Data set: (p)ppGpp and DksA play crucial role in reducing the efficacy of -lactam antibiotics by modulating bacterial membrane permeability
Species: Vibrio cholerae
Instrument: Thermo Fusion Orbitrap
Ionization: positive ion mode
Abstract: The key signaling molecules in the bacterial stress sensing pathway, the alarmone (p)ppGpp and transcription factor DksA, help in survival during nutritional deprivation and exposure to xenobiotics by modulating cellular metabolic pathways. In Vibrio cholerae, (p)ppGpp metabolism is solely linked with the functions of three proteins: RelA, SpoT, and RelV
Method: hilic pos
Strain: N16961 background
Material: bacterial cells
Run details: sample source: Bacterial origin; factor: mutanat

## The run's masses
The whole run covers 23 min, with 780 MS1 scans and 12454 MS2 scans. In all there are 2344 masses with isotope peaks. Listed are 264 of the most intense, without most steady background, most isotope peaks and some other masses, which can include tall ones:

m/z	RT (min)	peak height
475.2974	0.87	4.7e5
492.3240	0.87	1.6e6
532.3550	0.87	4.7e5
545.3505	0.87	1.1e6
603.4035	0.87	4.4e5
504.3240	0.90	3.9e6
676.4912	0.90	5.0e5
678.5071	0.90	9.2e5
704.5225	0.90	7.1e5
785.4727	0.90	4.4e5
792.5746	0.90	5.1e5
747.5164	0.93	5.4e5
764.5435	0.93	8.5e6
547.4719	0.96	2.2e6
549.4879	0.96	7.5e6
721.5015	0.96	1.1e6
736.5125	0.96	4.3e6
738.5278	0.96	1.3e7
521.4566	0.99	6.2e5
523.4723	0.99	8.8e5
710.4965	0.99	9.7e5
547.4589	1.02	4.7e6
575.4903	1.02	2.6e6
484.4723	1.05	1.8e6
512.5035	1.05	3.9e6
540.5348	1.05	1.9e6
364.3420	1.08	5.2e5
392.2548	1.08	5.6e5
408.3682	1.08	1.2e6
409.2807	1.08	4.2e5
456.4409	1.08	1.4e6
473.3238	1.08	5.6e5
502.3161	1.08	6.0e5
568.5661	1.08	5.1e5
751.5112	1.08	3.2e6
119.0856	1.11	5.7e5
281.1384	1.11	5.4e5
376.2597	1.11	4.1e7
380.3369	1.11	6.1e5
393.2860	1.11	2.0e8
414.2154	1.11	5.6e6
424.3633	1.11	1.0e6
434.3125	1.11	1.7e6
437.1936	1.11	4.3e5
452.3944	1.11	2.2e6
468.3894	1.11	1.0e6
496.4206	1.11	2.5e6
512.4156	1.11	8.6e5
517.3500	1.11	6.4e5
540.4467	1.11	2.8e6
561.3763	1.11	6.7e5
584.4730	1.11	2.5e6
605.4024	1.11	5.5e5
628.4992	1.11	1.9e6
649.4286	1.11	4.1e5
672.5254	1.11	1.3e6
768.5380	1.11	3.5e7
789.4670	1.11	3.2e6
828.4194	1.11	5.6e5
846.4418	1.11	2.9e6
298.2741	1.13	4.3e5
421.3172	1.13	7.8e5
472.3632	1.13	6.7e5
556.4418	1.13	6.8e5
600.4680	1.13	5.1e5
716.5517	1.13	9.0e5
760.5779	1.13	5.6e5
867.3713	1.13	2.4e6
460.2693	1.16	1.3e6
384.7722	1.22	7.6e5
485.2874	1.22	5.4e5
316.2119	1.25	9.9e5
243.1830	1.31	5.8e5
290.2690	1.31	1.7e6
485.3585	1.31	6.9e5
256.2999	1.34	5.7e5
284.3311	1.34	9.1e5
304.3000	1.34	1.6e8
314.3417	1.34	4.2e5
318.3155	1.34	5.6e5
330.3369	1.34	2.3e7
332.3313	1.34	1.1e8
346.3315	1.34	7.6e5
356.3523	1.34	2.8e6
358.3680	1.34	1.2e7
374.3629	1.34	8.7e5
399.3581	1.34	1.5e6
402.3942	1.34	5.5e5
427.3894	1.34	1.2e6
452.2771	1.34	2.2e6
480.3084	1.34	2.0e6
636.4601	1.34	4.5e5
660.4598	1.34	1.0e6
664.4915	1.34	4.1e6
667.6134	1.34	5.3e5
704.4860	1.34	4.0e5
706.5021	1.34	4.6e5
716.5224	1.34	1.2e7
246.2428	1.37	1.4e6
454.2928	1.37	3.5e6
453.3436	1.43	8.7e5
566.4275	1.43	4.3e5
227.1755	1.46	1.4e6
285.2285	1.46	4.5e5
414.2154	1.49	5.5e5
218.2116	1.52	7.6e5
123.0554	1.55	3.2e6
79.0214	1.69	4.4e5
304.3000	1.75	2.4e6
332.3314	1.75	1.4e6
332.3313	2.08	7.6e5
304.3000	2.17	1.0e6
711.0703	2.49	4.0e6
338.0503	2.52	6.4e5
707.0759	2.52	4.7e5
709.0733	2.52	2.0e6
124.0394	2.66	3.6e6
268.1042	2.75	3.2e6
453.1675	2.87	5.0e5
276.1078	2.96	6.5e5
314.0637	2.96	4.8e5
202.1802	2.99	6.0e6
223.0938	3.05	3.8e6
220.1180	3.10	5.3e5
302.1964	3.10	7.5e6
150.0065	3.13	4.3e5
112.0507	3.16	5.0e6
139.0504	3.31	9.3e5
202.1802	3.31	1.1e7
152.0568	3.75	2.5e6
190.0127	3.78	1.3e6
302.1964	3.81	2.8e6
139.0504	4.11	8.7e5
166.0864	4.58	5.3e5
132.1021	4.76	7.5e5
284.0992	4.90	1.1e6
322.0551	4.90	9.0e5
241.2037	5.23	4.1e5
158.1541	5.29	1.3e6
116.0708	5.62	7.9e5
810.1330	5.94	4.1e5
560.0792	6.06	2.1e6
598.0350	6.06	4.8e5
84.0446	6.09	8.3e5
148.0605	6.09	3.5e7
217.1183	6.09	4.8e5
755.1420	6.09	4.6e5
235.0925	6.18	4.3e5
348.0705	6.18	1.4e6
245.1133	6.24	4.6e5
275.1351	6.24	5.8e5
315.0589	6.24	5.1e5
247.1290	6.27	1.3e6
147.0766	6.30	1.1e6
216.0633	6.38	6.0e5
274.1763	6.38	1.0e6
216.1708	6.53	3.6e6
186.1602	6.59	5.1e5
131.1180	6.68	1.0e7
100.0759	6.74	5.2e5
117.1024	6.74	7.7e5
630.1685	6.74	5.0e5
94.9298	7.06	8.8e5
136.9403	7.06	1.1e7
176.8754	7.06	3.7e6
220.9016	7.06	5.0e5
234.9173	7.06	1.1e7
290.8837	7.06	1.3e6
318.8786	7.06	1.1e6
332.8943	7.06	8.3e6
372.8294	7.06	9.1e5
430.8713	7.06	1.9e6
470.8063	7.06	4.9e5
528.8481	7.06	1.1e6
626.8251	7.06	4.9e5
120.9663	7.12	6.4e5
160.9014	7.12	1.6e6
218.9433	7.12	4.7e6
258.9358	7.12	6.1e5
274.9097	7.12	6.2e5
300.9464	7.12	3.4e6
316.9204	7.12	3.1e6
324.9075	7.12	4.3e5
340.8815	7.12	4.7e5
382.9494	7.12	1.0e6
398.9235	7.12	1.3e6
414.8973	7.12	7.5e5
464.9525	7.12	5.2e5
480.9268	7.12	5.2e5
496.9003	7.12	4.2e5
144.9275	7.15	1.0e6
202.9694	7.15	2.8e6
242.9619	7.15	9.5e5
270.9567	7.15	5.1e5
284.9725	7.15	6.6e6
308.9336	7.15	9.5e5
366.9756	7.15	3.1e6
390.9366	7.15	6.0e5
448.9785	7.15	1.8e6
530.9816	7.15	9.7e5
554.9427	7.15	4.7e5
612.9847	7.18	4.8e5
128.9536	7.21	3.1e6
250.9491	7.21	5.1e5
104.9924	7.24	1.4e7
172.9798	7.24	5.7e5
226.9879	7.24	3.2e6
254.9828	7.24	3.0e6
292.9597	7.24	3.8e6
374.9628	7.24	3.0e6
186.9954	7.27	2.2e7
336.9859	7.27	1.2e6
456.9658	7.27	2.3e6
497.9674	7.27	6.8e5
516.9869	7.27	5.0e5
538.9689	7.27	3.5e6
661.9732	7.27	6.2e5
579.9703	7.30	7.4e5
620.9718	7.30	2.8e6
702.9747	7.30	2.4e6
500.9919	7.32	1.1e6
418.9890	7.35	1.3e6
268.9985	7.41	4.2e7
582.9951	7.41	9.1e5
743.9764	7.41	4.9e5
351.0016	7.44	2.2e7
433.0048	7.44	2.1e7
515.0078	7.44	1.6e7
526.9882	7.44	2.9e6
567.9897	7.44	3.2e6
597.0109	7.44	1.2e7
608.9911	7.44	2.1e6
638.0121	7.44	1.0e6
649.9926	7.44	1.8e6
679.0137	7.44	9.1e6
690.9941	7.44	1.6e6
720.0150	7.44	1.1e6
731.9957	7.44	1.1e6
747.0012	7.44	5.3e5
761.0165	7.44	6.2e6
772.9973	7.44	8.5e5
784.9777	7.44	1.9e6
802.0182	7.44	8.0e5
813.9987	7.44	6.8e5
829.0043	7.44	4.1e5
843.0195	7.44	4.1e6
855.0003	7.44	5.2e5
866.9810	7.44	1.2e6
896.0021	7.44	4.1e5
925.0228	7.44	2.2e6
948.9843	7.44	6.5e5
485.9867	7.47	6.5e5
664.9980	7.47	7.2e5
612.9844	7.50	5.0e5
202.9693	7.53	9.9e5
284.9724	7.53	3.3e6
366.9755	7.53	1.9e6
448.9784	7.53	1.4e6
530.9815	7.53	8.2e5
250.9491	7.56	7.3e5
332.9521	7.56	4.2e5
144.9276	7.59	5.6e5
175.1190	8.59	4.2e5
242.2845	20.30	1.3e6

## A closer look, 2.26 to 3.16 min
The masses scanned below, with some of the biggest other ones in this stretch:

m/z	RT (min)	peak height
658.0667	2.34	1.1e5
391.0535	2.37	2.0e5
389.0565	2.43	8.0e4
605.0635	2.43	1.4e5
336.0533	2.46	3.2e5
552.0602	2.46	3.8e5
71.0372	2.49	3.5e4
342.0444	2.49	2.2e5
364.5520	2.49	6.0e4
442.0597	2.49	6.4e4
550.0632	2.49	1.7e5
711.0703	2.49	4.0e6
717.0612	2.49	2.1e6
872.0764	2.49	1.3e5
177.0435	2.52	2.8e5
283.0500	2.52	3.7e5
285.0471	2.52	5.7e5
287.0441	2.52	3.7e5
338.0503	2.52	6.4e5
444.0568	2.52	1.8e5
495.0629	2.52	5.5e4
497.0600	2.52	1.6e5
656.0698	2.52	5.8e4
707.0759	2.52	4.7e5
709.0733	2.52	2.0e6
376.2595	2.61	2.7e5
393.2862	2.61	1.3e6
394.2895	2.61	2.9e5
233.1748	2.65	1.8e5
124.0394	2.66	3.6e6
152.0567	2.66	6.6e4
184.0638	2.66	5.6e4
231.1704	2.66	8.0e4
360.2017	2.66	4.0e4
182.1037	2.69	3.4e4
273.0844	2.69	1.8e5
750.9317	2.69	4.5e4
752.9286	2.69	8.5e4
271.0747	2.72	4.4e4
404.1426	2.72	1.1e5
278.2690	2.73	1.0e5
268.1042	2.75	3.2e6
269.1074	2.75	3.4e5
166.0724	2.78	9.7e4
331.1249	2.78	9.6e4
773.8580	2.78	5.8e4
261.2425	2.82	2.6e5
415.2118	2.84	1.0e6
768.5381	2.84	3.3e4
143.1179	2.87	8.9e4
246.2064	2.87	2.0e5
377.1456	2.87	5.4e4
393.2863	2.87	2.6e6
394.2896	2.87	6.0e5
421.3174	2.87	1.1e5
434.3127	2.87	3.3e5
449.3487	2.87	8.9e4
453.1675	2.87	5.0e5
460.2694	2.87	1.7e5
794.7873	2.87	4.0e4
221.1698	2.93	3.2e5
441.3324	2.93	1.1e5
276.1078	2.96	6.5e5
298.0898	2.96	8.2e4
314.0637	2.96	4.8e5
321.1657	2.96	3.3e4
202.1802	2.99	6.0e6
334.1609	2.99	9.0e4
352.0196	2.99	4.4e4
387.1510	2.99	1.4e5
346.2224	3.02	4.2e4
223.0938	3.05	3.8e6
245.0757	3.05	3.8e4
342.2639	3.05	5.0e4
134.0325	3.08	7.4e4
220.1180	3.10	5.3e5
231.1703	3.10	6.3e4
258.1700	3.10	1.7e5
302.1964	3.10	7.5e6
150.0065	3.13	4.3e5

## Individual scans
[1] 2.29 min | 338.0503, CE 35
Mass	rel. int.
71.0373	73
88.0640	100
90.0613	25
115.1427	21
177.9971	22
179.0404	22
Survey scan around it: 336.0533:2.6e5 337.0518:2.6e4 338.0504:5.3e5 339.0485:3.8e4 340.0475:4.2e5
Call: Likely inorganic or metal-containing ion. A better scan would help confirm this. Estimated probability 0.78.

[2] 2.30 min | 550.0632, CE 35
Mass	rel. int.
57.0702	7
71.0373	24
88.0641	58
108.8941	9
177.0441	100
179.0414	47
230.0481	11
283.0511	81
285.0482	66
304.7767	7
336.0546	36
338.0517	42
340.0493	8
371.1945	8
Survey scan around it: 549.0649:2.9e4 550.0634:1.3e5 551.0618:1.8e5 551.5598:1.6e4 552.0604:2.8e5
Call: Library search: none. No formula scored well.

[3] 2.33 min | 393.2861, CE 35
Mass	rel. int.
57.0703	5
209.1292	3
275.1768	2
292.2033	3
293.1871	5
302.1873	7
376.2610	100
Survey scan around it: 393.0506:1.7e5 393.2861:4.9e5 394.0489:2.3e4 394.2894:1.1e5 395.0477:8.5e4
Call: Tentatively CC(C)(C)C(=O)Nc1cc(NC(=O)C(C)(C)C)cc(NC(=O)C(C)(C)C)c1 (C21H33N3O3, [M+NH4]+). Estimated probability 0.66.
Ranked candidates for C21H33N3O3 [M+NH4]+: CC(C)(C)C(=O)Nc1cc(NC(=O)C(C)(C)C)cc(NC(=O)C(C)(C)C)c1, p=0.66; N-[3,5-bis(2-methylbutanoylamino)phenyl]-2-methylbutanamide, CCC(C)C(=O)Nc1cc(NC(=O)C(C)CC)cc(NC(=O)C(C)CC)c1, p=0.05; none of these, p=0.29
Fragment ions: 376.2610: C21H34N3O3+ loss of NH3; 293.1871: C16H25N2O3+; 57.0703: C4H9+

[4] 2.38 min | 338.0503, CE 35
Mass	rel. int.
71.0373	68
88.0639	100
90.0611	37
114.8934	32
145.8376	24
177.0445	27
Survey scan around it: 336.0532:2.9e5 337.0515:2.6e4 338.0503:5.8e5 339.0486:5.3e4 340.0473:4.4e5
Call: Likely inorganic or metal-containing ion. A better scan would help confirm this. Estimated probability 0.78.

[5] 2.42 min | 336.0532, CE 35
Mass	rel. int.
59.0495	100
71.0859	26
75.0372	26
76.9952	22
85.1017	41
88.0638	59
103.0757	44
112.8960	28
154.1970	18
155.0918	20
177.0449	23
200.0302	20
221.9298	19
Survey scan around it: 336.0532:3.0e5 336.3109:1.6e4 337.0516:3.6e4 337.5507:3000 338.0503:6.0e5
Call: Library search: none. No formula scored well.

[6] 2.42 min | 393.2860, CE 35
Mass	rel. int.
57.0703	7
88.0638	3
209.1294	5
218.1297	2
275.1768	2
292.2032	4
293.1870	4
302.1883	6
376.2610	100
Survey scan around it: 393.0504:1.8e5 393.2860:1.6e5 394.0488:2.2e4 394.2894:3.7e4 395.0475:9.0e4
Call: Tentatively CC(C)(C)C(=O)Nc1cc(NC(=O)C(C)(C)C)cc(NC(=O)C(C)(C)C)c1 (C21H33N3O3, [M+NH4]+). Estimated probability 0.65. The spectrum may be mixed.
Ranked candidates for C21H33N3O3 [M+NH4]+: CC(C)(C)C(=O)Nc1cc(NC(=O)C(C)(C)C)cc(NC(=O)C(C)(C)C)c1, p=0.65; N-[3,5-bis(2-methylbutanoylamino)phenyl]-2-methylbutanamide, CCC(C)C(=O)Nc1cc(NC(=O)C(C)CC)cc(NC(=O)C(C)CC)c1, p=0.05; none of these, p=0.30
Fragment ions: 376.2610: C21H34N3O3+ loss of NH3; 293.1870: C16H25N2O3+; 209.1294: C11H17N2O2+; 57.0703: C4H9+

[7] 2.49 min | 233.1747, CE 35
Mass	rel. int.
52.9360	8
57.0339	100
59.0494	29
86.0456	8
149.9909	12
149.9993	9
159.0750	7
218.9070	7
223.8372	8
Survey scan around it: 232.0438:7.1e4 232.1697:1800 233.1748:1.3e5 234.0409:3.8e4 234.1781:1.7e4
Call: The ion is C12H25O4+. A better scan would help confirm this. Estimated probability 0.97.
Fragment ions: 59.0494: C3H7O+; 57.0339: C3H5O+

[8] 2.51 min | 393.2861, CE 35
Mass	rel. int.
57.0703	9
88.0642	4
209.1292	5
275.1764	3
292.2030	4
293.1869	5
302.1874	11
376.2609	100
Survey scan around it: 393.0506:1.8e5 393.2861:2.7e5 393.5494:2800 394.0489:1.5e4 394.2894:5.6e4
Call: Tentatively CC(C)(C)C(=O)Nc1cc(NC(=O)C(C)(C)C)cc(NC(=O)C(C)(C)C)c1 (C21H33N3O3, [M+NH4]+). Estimated probability 0.65.
Ranked candidates for C21H33N3O3 [M+NH4]+: CC(C)(C)C(=O)Nc1cc(NC(=O)C(C)(C)C)cc(NC(=O)C(C)(C)C)c1, p=0.65; N-[3,5-bis(2-methylbutanoylamino)phenyl]-2-methylbutanamide, CCC(C)C(=O)Nc1cc(NC(=O)C(C)CC)cc(NC(=O)C(C)CC)c1, p=0.05; none of these, p=0.30
Fragment ions: 376.2609: C21H34N3O3+ loss of NH3; 293.1869: C16H25N2O3+; 209.1292: C11H17N2O2+; 57.0703: C4H9+

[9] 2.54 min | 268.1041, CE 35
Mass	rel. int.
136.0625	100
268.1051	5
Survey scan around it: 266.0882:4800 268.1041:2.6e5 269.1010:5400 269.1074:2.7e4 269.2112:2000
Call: Likely Adenosine, Nc1ncnc2c1ncn2C1OC(CO)C(O)C1O (C10H13N5O4, [M+H]+). A better scan would help confirm this. Estimated probability 0.73.
Ranked candidates for C10H13N5O4 [M+H]+: Adenosine, Nc1ncnc2c1ncn2C1OC(CO)C(O)C1O, p=0.73; none of these, p=0.27
Fragment ions: 268.1051: C10H14N5O4+ precursor; 136.0625: C5H6N5+ protonated adenine

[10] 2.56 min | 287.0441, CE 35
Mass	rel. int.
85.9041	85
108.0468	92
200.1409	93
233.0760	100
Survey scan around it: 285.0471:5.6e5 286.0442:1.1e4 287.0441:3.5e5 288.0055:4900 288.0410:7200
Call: Best ion formula, uncertain: C10H13N4O2S2+. The selected precursor is its M+2 isotope peak.

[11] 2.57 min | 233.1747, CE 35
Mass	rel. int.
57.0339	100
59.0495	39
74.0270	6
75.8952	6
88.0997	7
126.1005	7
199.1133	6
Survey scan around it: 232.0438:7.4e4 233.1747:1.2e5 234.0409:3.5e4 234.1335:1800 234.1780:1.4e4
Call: Best ion formula, uncertain: C12H25O4+. Estimated probability 0.89.
Ranked candidates: Tetrapropylene glycol, CC(O)COC(C)COC(C)COC(C)CO as [M+H-H2O]+, p=0.05; 3-[3-(3-prop-2-enoxypropoxy)propoxy]propan-1-ol, C=CCOCCCOCCCOCCCO as [M+H]+, p=0.05; CC=COC(C)COCC(C)OCC(C)O as [M+H]+ (in silico), p=0.03; none of these, p=0.87
Fragment ions: 59.0495: C3H7O+; 57.0339: C3H5O+

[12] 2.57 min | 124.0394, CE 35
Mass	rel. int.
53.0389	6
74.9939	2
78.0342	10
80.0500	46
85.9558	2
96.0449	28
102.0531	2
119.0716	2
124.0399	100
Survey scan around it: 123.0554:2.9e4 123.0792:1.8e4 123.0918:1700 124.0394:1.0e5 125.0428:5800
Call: Likely nicotinic acid, O=C(O)c1cccnc1 or a close isomer (C6H5NO2, [M+H]+). Estimated probability 0.73.
Ranked candidates for C6H5NO2 [M+H]+: nicotinic acid, O=C(O)c1cccnc1, p=0.47; Isonicotinic acid, O=C(O)c1ccncc1, p=0.07; 1,4-dihydrofuro[3,4-b]pyrrol-6-one, O=C1OCc2cc[nH]c21, p=0.03; none of these, p=0.43
Fragment ions: 124.0399: C6H6NO2+ precursor; 96.0449: C5H6NO+ loss of CO; 80.0500: C5H6N+ loss of CO2; 78.0342: C5H4N+ loss of CH2O2; 53.0389: C4H5+ loss of C2HNO2

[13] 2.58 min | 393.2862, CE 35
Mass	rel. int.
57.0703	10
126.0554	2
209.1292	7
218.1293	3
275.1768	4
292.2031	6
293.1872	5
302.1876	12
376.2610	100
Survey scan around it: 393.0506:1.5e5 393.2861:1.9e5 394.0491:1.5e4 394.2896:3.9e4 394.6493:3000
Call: Tentatively CC(C)(C)C(=O)Nc1cc(NC(=O)C(C)(C)C)cc(NC(=O)C(C)(C)C)c1 or a related isomer (C21H33N3O3, [M+NH4]+). Estimated probability 0.51.
Ranked candidates for C21H33N3O3 [M+NH4]+: CC(C)(C)C(=O)Nc1cc(NC(=O)C(C)(C)C)cc(NC(=O)C(C)(C)C)c1, p=0.36; none of these, p=0.64
Fragment ions: 376.2610: C21H34N3O3+ loss of NH3; 293.1872: C16H25N2O3+; 292.2031: C16H26N3O2+; 275.1768: C16H23N2O2+; 209.1292: C11H17N2O2+; 57.0703: C4H9+

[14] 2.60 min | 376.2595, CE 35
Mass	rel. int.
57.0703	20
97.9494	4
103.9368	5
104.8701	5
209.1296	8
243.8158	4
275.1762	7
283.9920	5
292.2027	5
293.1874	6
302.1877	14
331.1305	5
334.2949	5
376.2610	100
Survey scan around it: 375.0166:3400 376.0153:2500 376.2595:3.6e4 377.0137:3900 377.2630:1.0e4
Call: Tentatively CC(C)(C)C(=O)Nc1cc(NC(=O)C(C)(C)C)cc(NC(=O)C(C)(C)C)c1 (C21H33N3O3, [M+H]+). Estimated probability 0.70.
Ranked candidates for C21H33N3O3 [M+H]+: CC(C)(C)C(=O)Nc1cc(NC(=O)C(C)(C)C)cc(NC(=O)C(C)(C)C)c1, p=0.70; none of these, p=0.30
Fragment ions: 376.2610: C21H34N3O3+ precursor; 302.1877: C17H24N3O2+ loss of C4H10O; 293.1874: C16H25N2O3+ loss of C5H9N; 292.2027: C16H26N3O2+ loss of C5H8O; 275.1762: C16H23N2O2+; 209.1296: C11H17N2O2+; 57.0703: C4H9+

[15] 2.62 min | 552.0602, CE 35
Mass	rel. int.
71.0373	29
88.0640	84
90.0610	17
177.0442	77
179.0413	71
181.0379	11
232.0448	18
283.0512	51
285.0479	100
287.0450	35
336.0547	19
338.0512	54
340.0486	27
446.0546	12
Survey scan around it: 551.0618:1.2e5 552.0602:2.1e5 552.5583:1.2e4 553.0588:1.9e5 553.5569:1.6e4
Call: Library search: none. No formula scored well.

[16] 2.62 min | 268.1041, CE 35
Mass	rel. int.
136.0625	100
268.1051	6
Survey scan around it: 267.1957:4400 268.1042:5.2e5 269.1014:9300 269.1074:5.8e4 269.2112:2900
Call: Likely Adenosine, Nc1ncnc2c1ncn2C1OC(CO)C(O)C1O (C10H13N5O4, [M+H]+). A better scan would help confirm this. Estimated probability 0.73.
Ranked candidates for C10H13N5O4 [M+H]+: Adenosine, Nc1ncnc2c1ncn2C1OC(CO)C(O)C1O, p=0.73; none of these, p=0.27
Fragment ions: 268.1051: C10H14N5O4+ precursor; 136.0625: C5H6N5+ protonated adenine

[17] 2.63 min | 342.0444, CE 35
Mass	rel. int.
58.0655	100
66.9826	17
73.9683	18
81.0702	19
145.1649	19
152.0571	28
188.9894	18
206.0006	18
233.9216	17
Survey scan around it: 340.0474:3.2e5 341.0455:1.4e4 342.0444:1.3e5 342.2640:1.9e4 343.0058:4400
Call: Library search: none. No formula scored well.

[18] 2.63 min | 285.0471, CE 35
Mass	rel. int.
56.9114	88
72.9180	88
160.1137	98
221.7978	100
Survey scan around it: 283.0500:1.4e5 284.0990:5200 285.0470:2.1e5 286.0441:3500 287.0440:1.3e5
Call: Best ion formula, uncertain: C10H13N4O2S2+. Much of the strong signal is not assigned to this ion.

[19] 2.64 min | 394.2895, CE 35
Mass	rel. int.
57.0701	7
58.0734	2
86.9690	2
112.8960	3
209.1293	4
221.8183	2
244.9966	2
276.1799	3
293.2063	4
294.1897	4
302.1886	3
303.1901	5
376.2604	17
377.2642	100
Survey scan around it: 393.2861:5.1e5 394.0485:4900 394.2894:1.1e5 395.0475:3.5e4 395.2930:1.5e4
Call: Best ion formula, uncertain: C21H37N4O3+. The selected precursor is its M+1 isotope peak.

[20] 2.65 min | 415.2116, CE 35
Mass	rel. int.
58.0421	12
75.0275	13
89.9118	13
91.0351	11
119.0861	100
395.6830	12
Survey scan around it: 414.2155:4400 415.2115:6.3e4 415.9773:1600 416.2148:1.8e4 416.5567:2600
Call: Tentatively Schizandrin, COc1cc2c(c(OC)c1OC)-c1c(cc(OC)c(OC)c1OC)CC(C)(O)C(C)C2 (C24H32O7, [M+H-H2O]+). Estimated probability 0.52.
Ranked candidates: Schizandrin, COc1cc2c(c(OC)c1OC)-c1c(cc(OC)c(OC)c1OC)CC(C)(O)C(C)C2 as [M+H-H2O]+, p=0.52; Dimethyldibenzylidene sorbitol, Cc1ccc(C2OC3COC(c4ccc(C)c(C)c4)OC3C(C(O)CO)O2)cc1C as [M+H]+, p=0.08; CCc1ccc(C2OC3COC(c4ccc(CC)cc4)OC3C(C(O)CO)O2)cc1 as [M+H]+, p=0.04; none of these, p=0.36
Fragment ions: 119.0861: C9H11+

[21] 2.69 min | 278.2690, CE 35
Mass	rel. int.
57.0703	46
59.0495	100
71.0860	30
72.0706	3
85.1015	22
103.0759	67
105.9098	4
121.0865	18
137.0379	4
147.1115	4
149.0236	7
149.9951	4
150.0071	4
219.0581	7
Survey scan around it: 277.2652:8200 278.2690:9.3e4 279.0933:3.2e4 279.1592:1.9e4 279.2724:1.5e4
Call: Tentatively 1-[2-(2-methoxyethoxy)ethoxy]decane, CCCCCCCCCCOCCOCCOC or a related isomer (C15H32O3, [M+NH4]+). Estimated probability 0.52. Class: Organooxygen compounds.
Fragment ions: 121.0865: C5H13O3+; 103.0759: C5H11O2+; 85.1015: C6H13+; 71.0860: C5H11+; 59.0495: C3H7O+; 57.0703: C4H9+

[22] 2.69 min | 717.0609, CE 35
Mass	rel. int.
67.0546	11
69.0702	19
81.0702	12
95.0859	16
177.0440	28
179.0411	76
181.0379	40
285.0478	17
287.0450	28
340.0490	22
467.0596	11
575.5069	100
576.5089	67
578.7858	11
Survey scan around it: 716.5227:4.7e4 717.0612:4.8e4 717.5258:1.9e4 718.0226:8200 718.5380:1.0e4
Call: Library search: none. No formula scored well. The spectrum may be mixed.

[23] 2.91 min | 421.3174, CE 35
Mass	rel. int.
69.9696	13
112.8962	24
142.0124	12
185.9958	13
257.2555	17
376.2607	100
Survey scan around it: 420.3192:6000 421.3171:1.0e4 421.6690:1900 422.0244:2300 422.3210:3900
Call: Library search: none. Candidate ion formulas, none certain: C23H41N4O3+, score 0.09. Mass differences fit C2H7N to 376.2607.

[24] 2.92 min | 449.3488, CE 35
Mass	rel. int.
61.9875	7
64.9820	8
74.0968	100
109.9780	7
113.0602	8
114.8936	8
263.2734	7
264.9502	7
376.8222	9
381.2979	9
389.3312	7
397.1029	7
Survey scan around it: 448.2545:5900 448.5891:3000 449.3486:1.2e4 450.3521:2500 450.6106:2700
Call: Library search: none. Candidate ion formulas, none certain: C25H45N4O3+, score 0.31.

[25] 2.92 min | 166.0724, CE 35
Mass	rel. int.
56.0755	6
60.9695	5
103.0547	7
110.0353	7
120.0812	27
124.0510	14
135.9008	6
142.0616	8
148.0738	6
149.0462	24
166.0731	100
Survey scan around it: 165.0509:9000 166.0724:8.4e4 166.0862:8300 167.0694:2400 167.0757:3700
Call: Tentatively 7-MeG, Cn1cnc2nc(N)nc(O)c21 (C6H7N5O, [M+H]+).

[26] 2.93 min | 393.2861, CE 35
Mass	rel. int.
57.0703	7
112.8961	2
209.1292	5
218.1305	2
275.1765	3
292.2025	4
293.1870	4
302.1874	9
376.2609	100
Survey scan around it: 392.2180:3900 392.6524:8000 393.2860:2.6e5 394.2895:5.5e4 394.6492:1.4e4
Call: Tentatively CC(C)(C)C(=O)Nc1cc(NC(=O)C(C)(C)C)cc(NC(=O)C(C)(C)C)c1 (C21H33N3O3, [M+NH4]+). Estimated probability 0.65.
Ranked candidates for C21H33N3O3 [M+NH4]+: CC(C)(C)C(=O)Nc1cc(NC(=O)C(C)(C)C)cc(NC(=O)C(C)(C)C)c1, p=0.65; N-[3,5-bis(2-methylbutanoylamino)phenyl]-2-methylbutanamide, CCC(C)C(=O)Nc1cc(NC(=O)C(C)CC)cc(NC(=O)C(C)CC)c1, p=0.05; none of these, p=0.30
Fragment ions: 376.2609: C21H34N3O3+ loss of NH3; 293.1870: C16H25N2O3+; 292.2025: C16H26N3O2+; 209.1292: C11H17N2O2+; 57.0703: C4H9+

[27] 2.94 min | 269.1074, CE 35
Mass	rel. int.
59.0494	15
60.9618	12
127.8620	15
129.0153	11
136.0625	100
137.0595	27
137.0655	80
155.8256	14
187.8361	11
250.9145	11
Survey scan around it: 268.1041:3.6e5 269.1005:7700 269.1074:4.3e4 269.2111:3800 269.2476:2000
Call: The ion is C10H14N5O4+. The selected precursor is its M+1 isotope peak.

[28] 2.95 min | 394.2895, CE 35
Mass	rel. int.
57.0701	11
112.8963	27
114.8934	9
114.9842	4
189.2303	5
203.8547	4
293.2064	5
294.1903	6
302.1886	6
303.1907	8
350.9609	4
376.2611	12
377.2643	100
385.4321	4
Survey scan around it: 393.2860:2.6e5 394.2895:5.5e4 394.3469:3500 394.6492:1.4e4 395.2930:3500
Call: Best ion formula, uncertain: C21H37N4O3+. The selected precursor is its M+1 isotope peak.

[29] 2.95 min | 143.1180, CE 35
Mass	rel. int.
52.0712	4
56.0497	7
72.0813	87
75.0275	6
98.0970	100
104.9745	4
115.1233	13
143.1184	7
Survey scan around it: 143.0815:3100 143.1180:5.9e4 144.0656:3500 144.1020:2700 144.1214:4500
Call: The ion is C7H15N2O+. Estimated probability 1.00. Class: Carboxylic acids and derivatives.
Fragment ions: 143.1184: C7H15N2O+ precursor; 115.1233: C6H15N2+ loss of CO; 98.0970: C6H12N+ loss of CH3NO; 72.0813: C4H10N+ loss of C3H5NO; 56.0497: C3H6N+ loss of C4H9NO

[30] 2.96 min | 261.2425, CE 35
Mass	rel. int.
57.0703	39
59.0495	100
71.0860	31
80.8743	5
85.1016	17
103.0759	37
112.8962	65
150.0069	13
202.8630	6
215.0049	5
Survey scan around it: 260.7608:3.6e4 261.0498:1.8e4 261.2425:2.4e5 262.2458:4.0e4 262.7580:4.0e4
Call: Likely formula C15H32O3 ([M+H]+, ion C15H33O3+). Estimated probability 0.96.
Ranked candidates for C15H32O3 [M+H]+: 1-[2-(2-methoxyethoxy)ethoxy]decane, CCCCCCCCCCOCCOCCOC, p=0.45; none of these, p=0.55
Fragment ions: 103.0759: C5H11O2+; 85.1016: C6H13+; 71.0860: C5H11+; 59.0495: C3H7O+; 57.0703: C4H9+

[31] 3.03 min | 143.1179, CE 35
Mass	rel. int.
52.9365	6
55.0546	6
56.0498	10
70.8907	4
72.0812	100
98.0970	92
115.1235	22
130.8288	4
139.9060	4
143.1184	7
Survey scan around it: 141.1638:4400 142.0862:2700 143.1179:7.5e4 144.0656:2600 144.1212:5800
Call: The ion is C7H15N2O+. Estimated probability 1.00.
Fragment ions: 143.1184: C7H15N2O+ precursor; 115.1235: C6H15N2+ loss of CO; 98.0970: C6H12N+ loss of CH3NO; 72.0812: C4H10N+ loss of C3H5NO; 56.0498: C3H6N+ loss of C4H9NO; 55.0546: C4H7+ loss of C3H8N2O

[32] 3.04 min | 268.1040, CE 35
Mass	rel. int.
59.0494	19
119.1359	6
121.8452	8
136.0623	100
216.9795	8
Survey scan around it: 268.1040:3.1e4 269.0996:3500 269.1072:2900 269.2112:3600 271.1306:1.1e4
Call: The ion is C10H14N5O4+. Estimated probability 0.95.
Ranked candidates for C10H13N5O4 [M+H]+: Adenosine, Nc1ncnc2c1ncn2C1OC(CO)C(O)C1O, p=0.34; 2-(hydroxymethyl)-5-(2-imino-1H-purin-9-yl)oxolane-3,4-diol, N=c1nc2c(c[nH]1)ncn2C1OC(CO)C(O)C1O, p=0.05; none of these, p=0.61
Fragment ions: 136.0623: C5H6N5+; 59.0494: C3H7O+

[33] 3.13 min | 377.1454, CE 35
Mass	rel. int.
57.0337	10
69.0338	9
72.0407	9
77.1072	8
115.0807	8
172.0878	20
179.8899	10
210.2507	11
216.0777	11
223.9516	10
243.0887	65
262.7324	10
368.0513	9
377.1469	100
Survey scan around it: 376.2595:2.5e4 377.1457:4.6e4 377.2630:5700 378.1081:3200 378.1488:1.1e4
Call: Riboflavin, Cc1cc2nc3c(=O)[nH]c(=O)nc-3n(CC(O)C(O)C(O)CO)c2cc1C or a close isomer (C17H20N4O6, [M+H]+). Estimated probability 1.00. Class: Pteridines and derivatives.
Ranked candidates for C17H20N4O6 [M+H]+: Riboflavin, Cc1cc2nc3c(=O)[nH]c(=O)nc-3n(CC(O)C(O)C(O)CO)c2cc1C, p=0.43; Cc1ccc2c(nc3c(=O)[nH]c(=O)nc-3n2CC(O)C(O)C(O)CO)c1C, p=0.06; none of these, p=0.51
Fragment ions: 377.1469: C17H21N4O6+ precursor; 243.0887: C12H11N4O2+; 216.0777: C11H10N3O2+; 172.0878: C10H10N3+; 69.0338: C4H5O+; 57.0337: C3H5O+

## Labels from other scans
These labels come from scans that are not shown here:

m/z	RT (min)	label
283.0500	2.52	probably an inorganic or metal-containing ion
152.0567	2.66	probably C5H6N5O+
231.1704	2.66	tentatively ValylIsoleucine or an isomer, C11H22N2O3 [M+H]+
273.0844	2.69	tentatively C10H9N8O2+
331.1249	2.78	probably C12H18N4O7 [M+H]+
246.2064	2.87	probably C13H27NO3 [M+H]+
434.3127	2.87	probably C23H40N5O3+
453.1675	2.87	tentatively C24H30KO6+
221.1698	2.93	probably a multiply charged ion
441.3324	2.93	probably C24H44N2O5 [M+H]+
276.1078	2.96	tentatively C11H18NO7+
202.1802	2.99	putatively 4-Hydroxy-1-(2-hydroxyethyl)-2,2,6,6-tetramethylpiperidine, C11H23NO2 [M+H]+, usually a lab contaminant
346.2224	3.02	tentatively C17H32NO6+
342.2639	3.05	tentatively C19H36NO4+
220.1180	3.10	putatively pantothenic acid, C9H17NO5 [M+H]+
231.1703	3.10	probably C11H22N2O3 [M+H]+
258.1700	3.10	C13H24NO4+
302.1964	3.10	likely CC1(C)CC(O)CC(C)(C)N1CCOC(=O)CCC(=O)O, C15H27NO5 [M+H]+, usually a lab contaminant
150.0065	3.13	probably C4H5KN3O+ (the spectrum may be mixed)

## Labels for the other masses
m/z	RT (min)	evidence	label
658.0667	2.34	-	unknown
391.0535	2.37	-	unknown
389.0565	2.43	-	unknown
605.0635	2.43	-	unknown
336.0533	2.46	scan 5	unknown
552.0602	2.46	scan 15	unknown
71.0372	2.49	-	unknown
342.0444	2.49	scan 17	unknown
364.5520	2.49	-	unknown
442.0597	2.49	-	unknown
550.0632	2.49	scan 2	unknown
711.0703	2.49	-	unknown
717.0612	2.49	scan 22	unknown
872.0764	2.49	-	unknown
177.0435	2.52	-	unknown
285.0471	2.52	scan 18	tentatively C10H13N4O2S2+ (the spectrum may be mixed)
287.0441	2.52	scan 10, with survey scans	probably an isotope peak of 285.0471
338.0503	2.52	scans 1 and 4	probably an inorganic or metal-containing ion
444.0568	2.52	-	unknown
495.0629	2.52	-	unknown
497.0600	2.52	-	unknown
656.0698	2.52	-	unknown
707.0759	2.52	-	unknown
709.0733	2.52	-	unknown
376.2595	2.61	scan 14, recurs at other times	tentatively CC(C)(C)C(=O)Nc1cc(NC(=O)C(C)(C)C)cc(NC(=O)C(C)(C)C)c1, C21H33N3O3 [M+H]+, usually a lab contaminant (perhaps background, or a peak's tail)
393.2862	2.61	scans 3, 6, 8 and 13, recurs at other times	tentatively CC(C)(C)C(=O)Nc1cc(NC(=O)C(C)(C)C)cc(NC(=O)C(C)(C)C)c1, C21H33N3O3 [M+NH4]+, usually a lab contaminant (perhaps background, or a peak's tail)
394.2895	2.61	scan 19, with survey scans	probably an isotope peak of 393.2862
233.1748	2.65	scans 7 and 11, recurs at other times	probably C12H25O4+ (perhaps background, or a peak's tail)
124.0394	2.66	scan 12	likely nicotinic acid or an isomer, C6H5NO2 [M+H]+
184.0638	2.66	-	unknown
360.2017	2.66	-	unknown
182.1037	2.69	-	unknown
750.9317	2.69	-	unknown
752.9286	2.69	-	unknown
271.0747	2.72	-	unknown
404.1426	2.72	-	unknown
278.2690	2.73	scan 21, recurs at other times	tentatively 1-[2-(2-methoxyethoxy)ethoxy]decane or an isomer, C15H32O3 [M+NH4]+, usually a lab contaminant (perhaps background, or a peak's tail)
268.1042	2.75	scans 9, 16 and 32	likely Adenosine, C10H13N5O4 [M+H]+
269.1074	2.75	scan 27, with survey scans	probably an isotope peak of 268.1042
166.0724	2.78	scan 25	tentatively 7-MeG, C6H7N5O [M+H]+
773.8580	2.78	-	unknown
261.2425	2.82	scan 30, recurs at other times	probably C15H32O3 [M+H]+ (perhaps background, or a peak's tail)
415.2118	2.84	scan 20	tentatively Schizandrin, C24H32O7 [M+H-H2O]+
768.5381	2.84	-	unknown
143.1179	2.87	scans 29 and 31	C7H15N2O+
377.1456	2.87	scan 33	Riboflavin or an isomer, C17H20N4O6 [M+H]+
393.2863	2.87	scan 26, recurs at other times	tentatively CC(C)(C)C(=O)Nc1cc(NC(=O)C(C)(C)C)cc(NC(=O)C(C)(C)C)c1, C21H33N3O3 [M+NH4]+, usually a lab contaminant (perhaps background, or a peak's tail)
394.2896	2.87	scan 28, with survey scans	probably an isotope peak of 393.2863
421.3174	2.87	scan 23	unknown
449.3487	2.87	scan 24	unknown
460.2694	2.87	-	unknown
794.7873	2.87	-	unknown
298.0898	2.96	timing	probably [M+Na]+ of the molecule that gives 276.1078 (tentatively C11H17NO7)
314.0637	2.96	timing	probably [M+K]+ of the molecule that gives 276.1078 (tentatively C11H17NO7)
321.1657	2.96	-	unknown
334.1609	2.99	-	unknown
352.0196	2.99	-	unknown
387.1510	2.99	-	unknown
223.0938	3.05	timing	probably [2M+H]+ of the molecule that gives 150.0065 (C4H5N3O)
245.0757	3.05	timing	probably [2M+Na]+ of the molecule that gives 150.0065 (C4H5N3O)
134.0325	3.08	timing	probably [M+Na]+ of the molecule that gives 150.0065 (C4H5N3O)

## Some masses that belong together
- At 2.96 min, 3 masses probably come from one molecule, C11H17NO7: 276.1078 [M+H]+, 298.0898 [M+Na]+ and 314.0637 [M+K]+.
- At 3.13 min, 4 masses probably come from one molecule, C4H5N3O: 150.0065 [M+K]+, 134.0325 [M+Na]+, 223.0938 [2M+H]+ and 245.0757 [2M+Na]+.